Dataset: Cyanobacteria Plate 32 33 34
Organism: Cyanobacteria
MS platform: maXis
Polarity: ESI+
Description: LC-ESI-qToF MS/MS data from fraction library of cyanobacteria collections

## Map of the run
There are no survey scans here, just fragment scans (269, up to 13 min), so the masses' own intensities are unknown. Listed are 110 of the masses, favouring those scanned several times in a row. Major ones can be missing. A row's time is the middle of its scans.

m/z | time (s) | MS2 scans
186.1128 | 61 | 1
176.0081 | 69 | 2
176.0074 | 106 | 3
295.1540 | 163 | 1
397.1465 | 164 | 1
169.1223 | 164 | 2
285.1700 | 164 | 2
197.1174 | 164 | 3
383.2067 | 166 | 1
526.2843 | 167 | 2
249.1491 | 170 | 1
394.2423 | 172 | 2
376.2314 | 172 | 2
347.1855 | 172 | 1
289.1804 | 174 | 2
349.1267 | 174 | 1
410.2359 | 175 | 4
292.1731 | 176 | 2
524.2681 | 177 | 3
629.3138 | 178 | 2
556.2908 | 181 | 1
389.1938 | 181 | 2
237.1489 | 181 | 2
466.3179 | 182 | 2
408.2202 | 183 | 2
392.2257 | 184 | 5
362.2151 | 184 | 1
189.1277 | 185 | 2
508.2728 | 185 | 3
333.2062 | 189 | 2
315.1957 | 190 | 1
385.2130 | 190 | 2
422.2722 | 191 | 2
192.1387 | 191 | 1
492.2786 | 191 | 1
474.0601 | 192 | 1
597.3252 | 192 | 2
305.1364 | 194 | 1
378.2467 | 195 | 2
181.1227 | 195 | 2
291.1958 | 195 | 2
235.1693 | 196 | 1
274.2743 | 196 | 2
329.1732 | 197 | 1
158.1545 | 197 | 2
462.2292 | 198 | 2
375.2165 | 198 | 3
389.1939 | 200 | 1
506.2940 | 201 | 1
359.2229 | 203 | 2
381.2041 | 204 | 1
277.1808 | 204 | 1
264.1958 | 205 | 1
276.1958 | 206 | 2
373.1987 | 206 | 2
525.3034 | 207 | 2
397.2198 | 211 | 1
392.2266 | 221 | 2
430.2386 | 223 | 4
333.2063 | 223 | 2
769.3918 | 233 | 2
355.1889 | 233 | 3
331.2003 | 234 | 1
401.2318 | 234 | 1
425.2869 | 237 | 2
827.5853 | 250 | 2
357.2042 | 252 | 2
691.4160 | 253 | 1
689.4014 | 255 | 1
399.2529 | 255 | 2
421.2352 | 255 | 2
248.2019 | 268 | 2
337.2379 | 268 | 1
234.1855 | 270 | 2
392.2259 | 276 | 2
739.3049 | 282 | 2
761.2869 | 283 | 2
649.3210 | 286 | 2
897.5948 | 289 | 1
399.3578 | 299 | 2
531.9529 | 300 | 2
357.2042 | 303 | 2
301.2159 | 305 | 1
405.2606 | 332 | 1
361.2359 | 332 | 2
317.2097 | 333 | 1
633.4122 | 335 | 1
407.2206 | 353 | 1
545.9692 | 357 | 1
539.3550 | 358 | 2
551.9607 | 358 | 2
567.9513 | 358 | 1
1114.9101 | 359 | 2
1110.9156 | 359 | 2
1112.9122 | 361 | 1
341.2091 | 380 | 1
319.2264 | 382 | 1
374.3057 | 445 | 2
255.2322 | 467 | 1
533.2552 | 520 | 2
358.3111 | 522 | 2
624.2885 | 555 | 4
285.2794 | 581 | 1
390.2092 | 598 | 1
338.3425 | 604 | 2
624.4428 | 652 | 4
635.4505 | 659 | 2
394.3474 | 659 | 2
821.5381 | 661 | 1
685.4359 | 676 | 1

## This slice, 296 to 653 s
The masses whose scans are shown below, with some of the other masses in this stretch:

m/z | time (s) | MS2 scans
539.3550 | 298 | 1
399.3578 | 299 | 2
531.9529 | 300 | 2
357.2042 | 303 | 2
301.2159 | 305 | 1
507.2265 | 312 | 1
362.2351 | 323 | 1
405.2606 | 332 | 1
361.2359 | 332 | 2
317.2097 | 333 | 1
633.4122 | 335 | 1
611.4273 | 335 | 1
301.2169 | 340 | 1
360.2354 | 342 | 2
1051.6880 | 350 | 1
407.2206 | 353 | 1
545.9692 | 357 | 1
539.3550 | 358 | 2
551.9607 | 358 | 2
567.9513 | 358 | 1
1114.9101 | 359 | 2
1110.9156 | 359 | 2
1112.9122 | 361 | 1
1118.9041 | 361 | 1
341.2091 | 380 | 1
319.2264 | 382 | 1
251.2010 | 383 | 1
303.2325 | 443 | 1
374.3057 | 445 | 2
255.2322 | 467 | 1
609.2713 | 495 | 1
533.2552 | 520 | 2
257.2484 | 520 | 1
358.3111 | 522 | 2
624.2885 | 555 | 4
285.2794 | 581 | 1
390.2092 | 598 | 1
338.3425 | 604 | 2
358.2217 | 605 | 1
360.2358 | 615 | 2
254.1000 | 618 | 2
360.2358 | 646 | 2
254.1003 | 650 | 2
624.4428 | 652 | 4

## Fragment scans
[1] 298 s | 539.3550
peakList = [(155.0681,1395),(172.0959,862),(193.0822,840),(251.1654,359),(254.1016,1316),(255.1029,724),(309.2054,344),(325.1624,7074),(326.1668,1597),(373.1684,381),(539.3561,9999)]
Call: Tentative composition C28H52NaO8+.
Fragment ions:
  155.0681 = C6H12NaO3+
  193.0822 = C9H14NaO3+
  251.1654 = C15H23O3+
  325.1624 = C15H26NaO6+
  539.3561 = C28H52NaO8+ precursor

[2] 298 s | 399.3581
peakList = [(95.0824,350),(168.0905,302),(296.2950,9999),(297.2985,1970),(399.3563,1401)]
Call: [M+H]+ of C23H46N2O3; probably pendecamaine, CCCCCCCCCCCCCCCC(=O)NCCC[N+](C)(C)CC(=O)[O-] or a near isomer. Likely class: Carboxylic acids and derivatives.
Fragment ions:
  296.2950 = C19H38NO+
  399.3563 = C23H47N2O3+ precursor

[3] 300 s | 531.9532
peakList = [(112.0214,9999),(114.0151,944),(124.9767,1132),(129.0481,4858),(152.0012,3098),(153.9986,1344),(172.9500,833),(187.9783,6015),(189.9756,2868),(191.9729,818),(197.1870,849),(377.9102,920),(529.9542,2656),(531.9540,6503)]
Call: Tentative composition C15H15BrN7O4S3+.
Fragment ions:
  112.0214 = C5H6NS+
  129.0481 = C5H9N2S+
  152.0012 = C3H6NO4S+
  189.9756 = C6H6O3S2+•
  531.9540 = C15H15BrN7O4S3+ precursor

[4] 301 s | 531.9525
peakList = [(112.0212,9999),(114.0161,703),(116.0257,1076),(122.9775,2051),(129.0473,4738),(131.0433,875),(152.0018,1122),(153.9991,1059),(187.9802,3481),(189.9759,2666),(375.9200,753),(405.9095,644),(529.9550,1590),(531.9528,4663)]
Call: Tentative composition C15H15BrN7O4S3+.
Fragment ions:
  112.0212 = C5H6NS+
  129.0473 = C5H9N2S+
  189.9759 = C6H6O3S2+•
  405.9095 = C10H9BrN5O2S3+
  531.9528 = C15H15BrN7O4S3+ precursor

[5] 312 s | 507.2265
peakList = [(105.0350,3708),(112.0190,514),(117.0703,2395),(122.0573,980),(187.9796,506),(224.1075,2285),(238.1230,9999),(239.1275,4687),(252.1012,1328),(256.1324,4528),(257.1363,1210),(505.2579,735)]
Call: Neutral formula C32H30N2O4 ([M+H]+); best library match Asperphenamate, SMILES O=C(NC(COC(=O)C(Cc1ccccc1)NC(=O)c1ccccc1)Cc1ccccc1)c1ccccc1.
Fragment ions:
  117.0703 = C9H9+
  224.1075 = C15H14NO+
  238.1230 = C16H16NO+
  252.1012 = C16H14NO2+
  256.1324 = C16H18NO2+

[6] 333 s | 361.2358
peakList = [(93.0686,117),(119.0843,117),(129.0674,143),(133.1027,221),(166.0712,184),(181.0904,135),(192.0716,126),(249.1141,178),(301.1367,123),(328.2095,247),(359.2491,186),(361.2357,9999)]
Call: The ion is C20H34NaO4+. A better scan would help confirm this.

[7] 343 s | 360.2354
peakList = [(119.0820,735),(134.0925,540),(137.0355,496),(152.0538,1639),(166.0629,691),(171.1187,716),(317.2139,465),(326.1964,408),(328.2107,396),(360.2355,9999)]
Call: Tentative composition C22H34NOS+. A better scan would help confirm this.

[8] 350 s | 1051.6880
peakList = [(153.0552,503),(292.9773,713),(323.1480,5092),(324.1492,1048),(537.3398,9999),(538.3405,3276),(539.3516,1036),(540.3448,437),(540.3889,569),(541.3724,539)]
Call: Tentative composition C56H100NaO16+. Another ion of the same compound would help confirm this. Much of the strong signal is not assigned to this ion.

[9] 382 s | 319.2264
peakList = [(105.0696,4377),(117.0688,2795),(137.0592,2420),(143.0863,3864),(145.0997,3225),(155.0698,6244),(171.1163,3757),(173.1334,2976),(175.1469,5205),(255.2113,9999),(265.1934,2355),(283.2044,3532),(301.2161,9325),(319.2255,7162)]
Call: The ion is C20H31O3+.
Fragment ions:
  105.0696 = C8H9+
  117.0688 = C9H9+
  137.0592 = C8H9O2+
  143.0863 = C11H11+
  155.0698 = C8H11O3+
  171.1163 = C13H15+
  173.1334 = C13H17+
  175.1469 = C13H19+
  255.2113 = C19H27+ (loss of CH2O2 + H2O)
  265.1934 = C20H25+ (loss of 3 H2O)
  283.2044 = C20H27O+ (loss of 2 H2O)
  301.2161 = C20H29O2+ (loss of H2O)
  319.2255 = C20H31O3+ precursor

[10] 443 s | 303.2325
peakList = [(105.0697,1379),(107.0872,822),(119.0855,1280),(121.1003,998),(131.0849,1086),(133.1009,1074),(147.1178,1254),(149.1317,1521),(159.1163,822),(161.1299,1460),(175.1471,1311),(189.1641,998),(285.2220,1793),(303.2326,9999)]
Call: The ion is C20H31O2+.
Fragment ions:
  105.0697 = C8H9+
  119.0855 = C9H11+
  121.1003 = C9H13+
  131.0849 = C10H11+
  133.1009 = C10H13+
  147.1178 = C11H15+
  149.1317 = C11H17+
  159.1163 = C12H15+
  175.1471 = C13H19+
  189.1641 = C14H21+
  285.2220 = C20H29O+ (loss of H2O)
  303.2326 = C20H31O2+ precursor

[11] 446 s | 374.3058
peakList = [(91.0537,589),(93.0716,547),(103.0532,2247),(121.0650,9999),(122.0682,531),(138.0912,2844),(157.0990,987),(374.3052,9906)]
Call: Likely formula C24H39NO2 ([M+H]+, ion C24H40NO2+).
Fragment ions:
  91.0537 = C7H7+
  103.0532 = C8H7+
  121.0650 = C8H9O+
  138.0912 = C8H12NO+
  374.3052 = C24H40NO2+ precursor

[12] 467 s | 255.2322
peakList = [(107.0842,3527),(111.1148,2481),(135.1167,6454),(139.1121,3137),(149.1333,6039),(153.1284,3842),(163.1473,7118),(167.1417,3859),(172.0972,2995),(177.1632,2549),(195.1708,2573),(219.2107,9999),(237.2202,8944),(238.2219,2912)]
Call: The ion is C16H31O2+.
Fragment ions:
  135.1167 = C10H15+
  139.1121 = C9H15O+
  153.1284 = C10H17O+
  177.1632 = C13H21+
  219.2107 = C16H27+ (loss of 2 H2O)
  237.2202 = C16H29O+ (loss of H2O)

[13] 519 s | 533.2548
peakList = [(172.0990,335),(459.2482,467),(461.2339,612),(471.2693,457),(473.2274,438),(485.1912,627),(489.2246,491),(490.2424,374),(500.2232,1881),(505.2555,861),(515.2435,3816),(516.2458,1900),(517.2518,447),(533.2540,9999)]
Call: Tentative composition C33H33N4O3+.
Fragment ions:
  461.2339 = C30H29N4O+ (loss of C3H4O2)
  500.2232 = C32H28N4O2+•
  515.2435 = C33H31N4O2+ (loss of H2O)
  533.2540 = C33H33N4O3+ precursor

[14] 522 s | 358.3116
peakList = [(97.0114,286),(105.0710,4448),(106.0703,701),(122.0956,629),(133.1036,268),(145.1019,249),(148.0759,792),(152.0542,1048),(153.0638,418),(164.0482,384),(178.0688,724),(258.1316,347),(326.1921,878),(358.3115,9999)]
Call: Tentative composition C24H40NO+. A better scan would help confirm this.

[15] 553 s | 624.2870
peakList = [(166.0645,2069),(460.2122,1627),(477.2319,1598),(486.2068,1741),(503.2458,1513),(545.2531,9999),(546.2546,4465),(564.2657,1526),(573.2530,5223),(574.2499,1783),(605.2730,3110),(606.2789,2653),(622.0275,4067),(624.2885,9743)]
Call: Tentative formulas, best first: C34H40F2N3O6+, score 0.50. Neutral losses: C2H4O2 to 564.2657.

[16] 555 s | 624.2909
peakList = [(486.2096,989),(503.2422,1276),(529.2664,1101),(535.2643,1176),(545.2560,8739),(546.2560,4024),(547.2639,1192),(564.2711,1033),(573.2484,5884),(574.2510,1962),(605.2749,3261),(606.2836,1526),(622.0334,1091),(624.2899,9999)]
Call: Tentative formulas, best first: C33H42N3O9+, score 0.09. Neutral losses: C2H4O2 to 564.2711.

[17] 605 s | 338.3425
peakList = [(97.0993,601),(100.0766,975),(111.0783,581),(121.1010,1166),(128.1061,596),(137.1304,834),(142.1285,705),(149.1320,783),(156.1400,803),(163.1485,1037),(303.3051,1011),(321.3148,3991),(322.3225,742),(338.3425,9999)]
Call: Probably FA 22:1 amide, C22H43NO, as [M+H]+.
Fragment ions:
  100.0766 = C5H10NO+
  121.1010 = C9H13+
  128.1061 = C7H14NO+
  149.1320 = C11H17+
  163.1485 = C12H19+
  303.3051 = C22H39+ (loss of H2O + NH3)
  321.3148 = C22H41O+ (loss of NH3)
  338.3425 = C22H44NO+ precursor

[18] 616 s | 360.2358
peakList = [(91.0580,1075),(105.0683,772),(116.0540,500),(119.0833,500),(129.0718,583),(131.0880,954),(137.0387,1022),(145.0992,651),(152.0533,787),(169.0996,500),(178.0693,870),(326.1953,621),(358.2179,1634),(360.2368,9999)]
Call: Tentative composition C22H34NOS+.

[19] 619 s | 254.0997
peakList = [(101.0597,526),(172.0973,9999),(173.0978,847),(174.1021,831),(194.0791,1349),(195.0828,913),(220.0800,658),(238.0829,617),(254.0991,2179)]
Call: Likely formula C10H17NO5 ([M+Na]+, ion C10H17NNaO5+). Likely class: Carboxylic acids and derivatives.
Structure candidates for C10H17NO5 [M+Na]+, most likely first:
  2-[acetyl(2-acetyloxyethyl)amino]ethyl acetate, CC(=O)OCCN(CCOC(C)=O)C(C)=O (0.42)
  (2-acetamido-3-acetyloxybutyl) acetate, CC(=O)NC(COC(C)=O)C(C)OC(C)=O (0.04)
  CC(=O)OCC(COC(C)=O)N(C)C(C)=O (in silico) (0.03)
  not listed (0.51)
Fragment ions:
  101.0597 = C5H9O2+
  172.0973 = C8H14NO3+ (loss of C2H3NaO2)
  194.0791 = C8H13NNaO3+ (loss of C2H4O2)
  254.0991 = C10H17NNaO5+ precursor

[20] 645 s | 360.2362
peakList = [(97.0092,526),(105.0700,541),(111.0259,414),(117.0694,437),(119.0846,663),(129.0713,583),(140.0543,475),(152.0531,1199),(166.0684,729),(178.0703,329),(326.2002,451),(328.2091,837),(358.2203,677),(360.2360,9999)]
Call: Tentatively Curacin D, C=CCC(CCC=CC=CCCC=CC1CSC(C2CC2C)=N1)OC or a related isomer (C22H33NOS, [M+H]+).
Structure candidates for C22H33NOS [M+H]+, most likely first:
  Curacin D, C=CCC(CCC=CC=CCCC=CC1CSC(C2CC2C)=N1)OC (0.35)
  C=CCC(CCC(C)=CC=CCCC=CC1CSC(C2CC2)=N1)OC (0.20)
  C=CCC(O)CCC(C)=CC=CCCC=CC1CSC(C2CC2C)=N1 (0.15)
  not listed (0.30)
Fragment ions:
  105.0700 = C8H9+
  111.0259 = C6H7S+
  117.0694 = C9H9+
  119.0846 = C9H11+
  152.0531 = C8H10NS+
  166.0684 = C9H12NS+
  328.2091 = C21H30NS+ (loss of CH4O)
  360.2360 = C22H34NOS+ precursor

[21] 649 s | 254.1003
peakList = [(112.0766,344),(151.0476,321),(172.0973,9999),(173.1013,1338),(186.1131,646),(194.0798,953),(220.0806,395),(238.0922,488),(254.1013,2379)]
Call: Likely formula C10H17NO5 ([M+Na]+, ion C10H17NNaO5+). Likely class: Carboxylic acids and derivatives.
Structure candidates for C10H17NO5 [M+Na]+, most likely first:
  2-[acetyl(2-acetyloxyethyl)amino]ethyl acetate, CC(=O)OCCN(CCOC(C)=O)C(C)=O (0.42)
  (2-acetamido-3-acetyloxybutyl) acetate, CC(=O)NC(COC(C)=O)C(C)OC(C)=O (0.04)
  CC(=O)OCC(COC(C)=O)N(C)C(C)=O (in silico) (0.03)
  not listed (0.51)
Fragment ions:
  172.0973 = C8H14NO3+ (loss of C2H3NaO2)
  186.1131 = C9H16NO3+ (loss of CHNaO2)
  194.0798 = C8H13NNaO3+ (loss of C2H4O2)
  254.1013 = C10H17NNaO5+ precursor

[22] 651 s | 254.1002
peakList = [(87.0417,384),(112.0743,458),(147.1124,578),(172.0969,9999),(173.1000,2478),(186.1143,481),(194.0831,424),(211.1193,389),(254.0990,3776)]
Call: Likely formula C10H17NO5 ([M+Na]+, ion C10H17NNaO5+). Likely class: Carboxylic acids and derivatives. A better scan would help confirm this.
Structure candidates for C10H17NO5 [M+Na]+, most likely first:
  2-[acetyl(2-acetyloxyethyl)amino]ethyl acetate, CC(=O)OCCN(CCOC(C)=O)C(C)=O (0.25)
  CC(=O)OC1CN2CCC(O)C2C(O)C1O (0.05)
  (2-acetamido-3-acetyloxy-2-methylpropyl) acetate, CC(=O)NC(C)(COC(C)=O)COC(C)=O (0.03)
  not listed (0.67)
Fragment ions:
  112.0743 = C4H11NNaO+
  172.0969 = C8H14NO3+ (loss of C2H3NaO2)
  254.0990 = C10H17NNaO5+ precursor

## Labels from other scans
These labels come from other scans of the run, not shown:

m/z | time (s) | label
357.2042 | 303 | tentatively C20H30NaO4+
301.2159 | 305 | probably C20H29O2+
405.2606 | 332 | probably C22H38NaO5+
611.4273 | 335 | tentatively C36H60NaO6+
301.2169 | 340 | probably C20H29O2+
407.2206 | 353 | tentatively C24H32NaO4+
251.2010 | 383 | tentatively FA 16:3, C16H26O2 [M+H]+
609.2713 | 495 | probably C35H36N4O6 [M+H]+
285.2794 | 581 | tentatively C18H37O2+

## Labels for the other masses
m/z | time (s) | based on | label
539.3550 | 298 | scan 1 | tentatively C28H52NaO8+
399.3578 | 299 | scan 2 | likely pendecamaine or an isomer, C23H46N2O3 [M+H]+, usually a lab contaminant
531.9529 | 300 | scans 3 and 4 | tentatively C15H15BrN7O4S3+
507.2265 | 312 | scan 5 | putatively Asperphenamate, C32H30N2O4 [M+H]+
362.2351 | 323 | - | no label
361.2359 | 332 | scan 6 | probably C20H34NaO4+
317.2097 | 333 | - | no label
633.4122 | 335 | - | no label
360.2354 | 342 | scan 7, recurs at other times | tentatively C22H34NOS+ (perhaps background, or a peak's tail)
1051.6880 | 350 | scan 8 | tentatively C56H100NaO16+ (the spectrum may be mixed)
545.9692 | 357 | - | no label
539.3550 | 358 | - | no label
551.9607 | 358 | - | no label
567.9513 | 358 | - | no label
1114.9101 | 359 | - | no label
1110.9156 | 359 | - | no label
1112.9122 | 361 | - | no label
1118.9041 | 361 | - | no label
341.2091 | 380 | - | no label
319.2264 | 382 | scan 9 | C20H31O3+
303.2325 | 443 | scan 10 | C20H31O2+
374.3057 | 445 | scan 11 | probably C24H39NO2 [M+H]+
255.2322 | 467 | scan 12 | C16H31O2+
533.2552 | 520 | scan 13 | tentatively C33H33N4O3+
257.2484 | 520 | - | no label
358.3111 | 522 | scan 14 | tentatively C24H40NO+
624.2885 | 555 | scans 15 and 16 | no label
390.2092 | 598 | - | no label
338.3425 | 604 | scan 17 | likely FA 22:1 amide, C22H43NO [M+H]+, usually a lab contaminant
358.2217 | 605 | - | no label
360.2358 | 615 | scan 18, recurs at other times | tentatively C22H34NOS+ (perhaps background, or a peak's tail)
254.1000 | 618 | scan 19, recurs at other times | probably C10H17NO5 [M+Na]+ (perhaps background, or a peak's tail)
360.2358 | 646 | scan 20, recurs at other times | tentatively Curacin D or an isomer, C22H33NOS [M+H]+ (perhaps background, or a peak's tail)
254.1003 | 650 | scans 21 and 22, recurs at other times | probably C10H17NO5 [M+Na]+ (perhaps background, or a peak's tail)
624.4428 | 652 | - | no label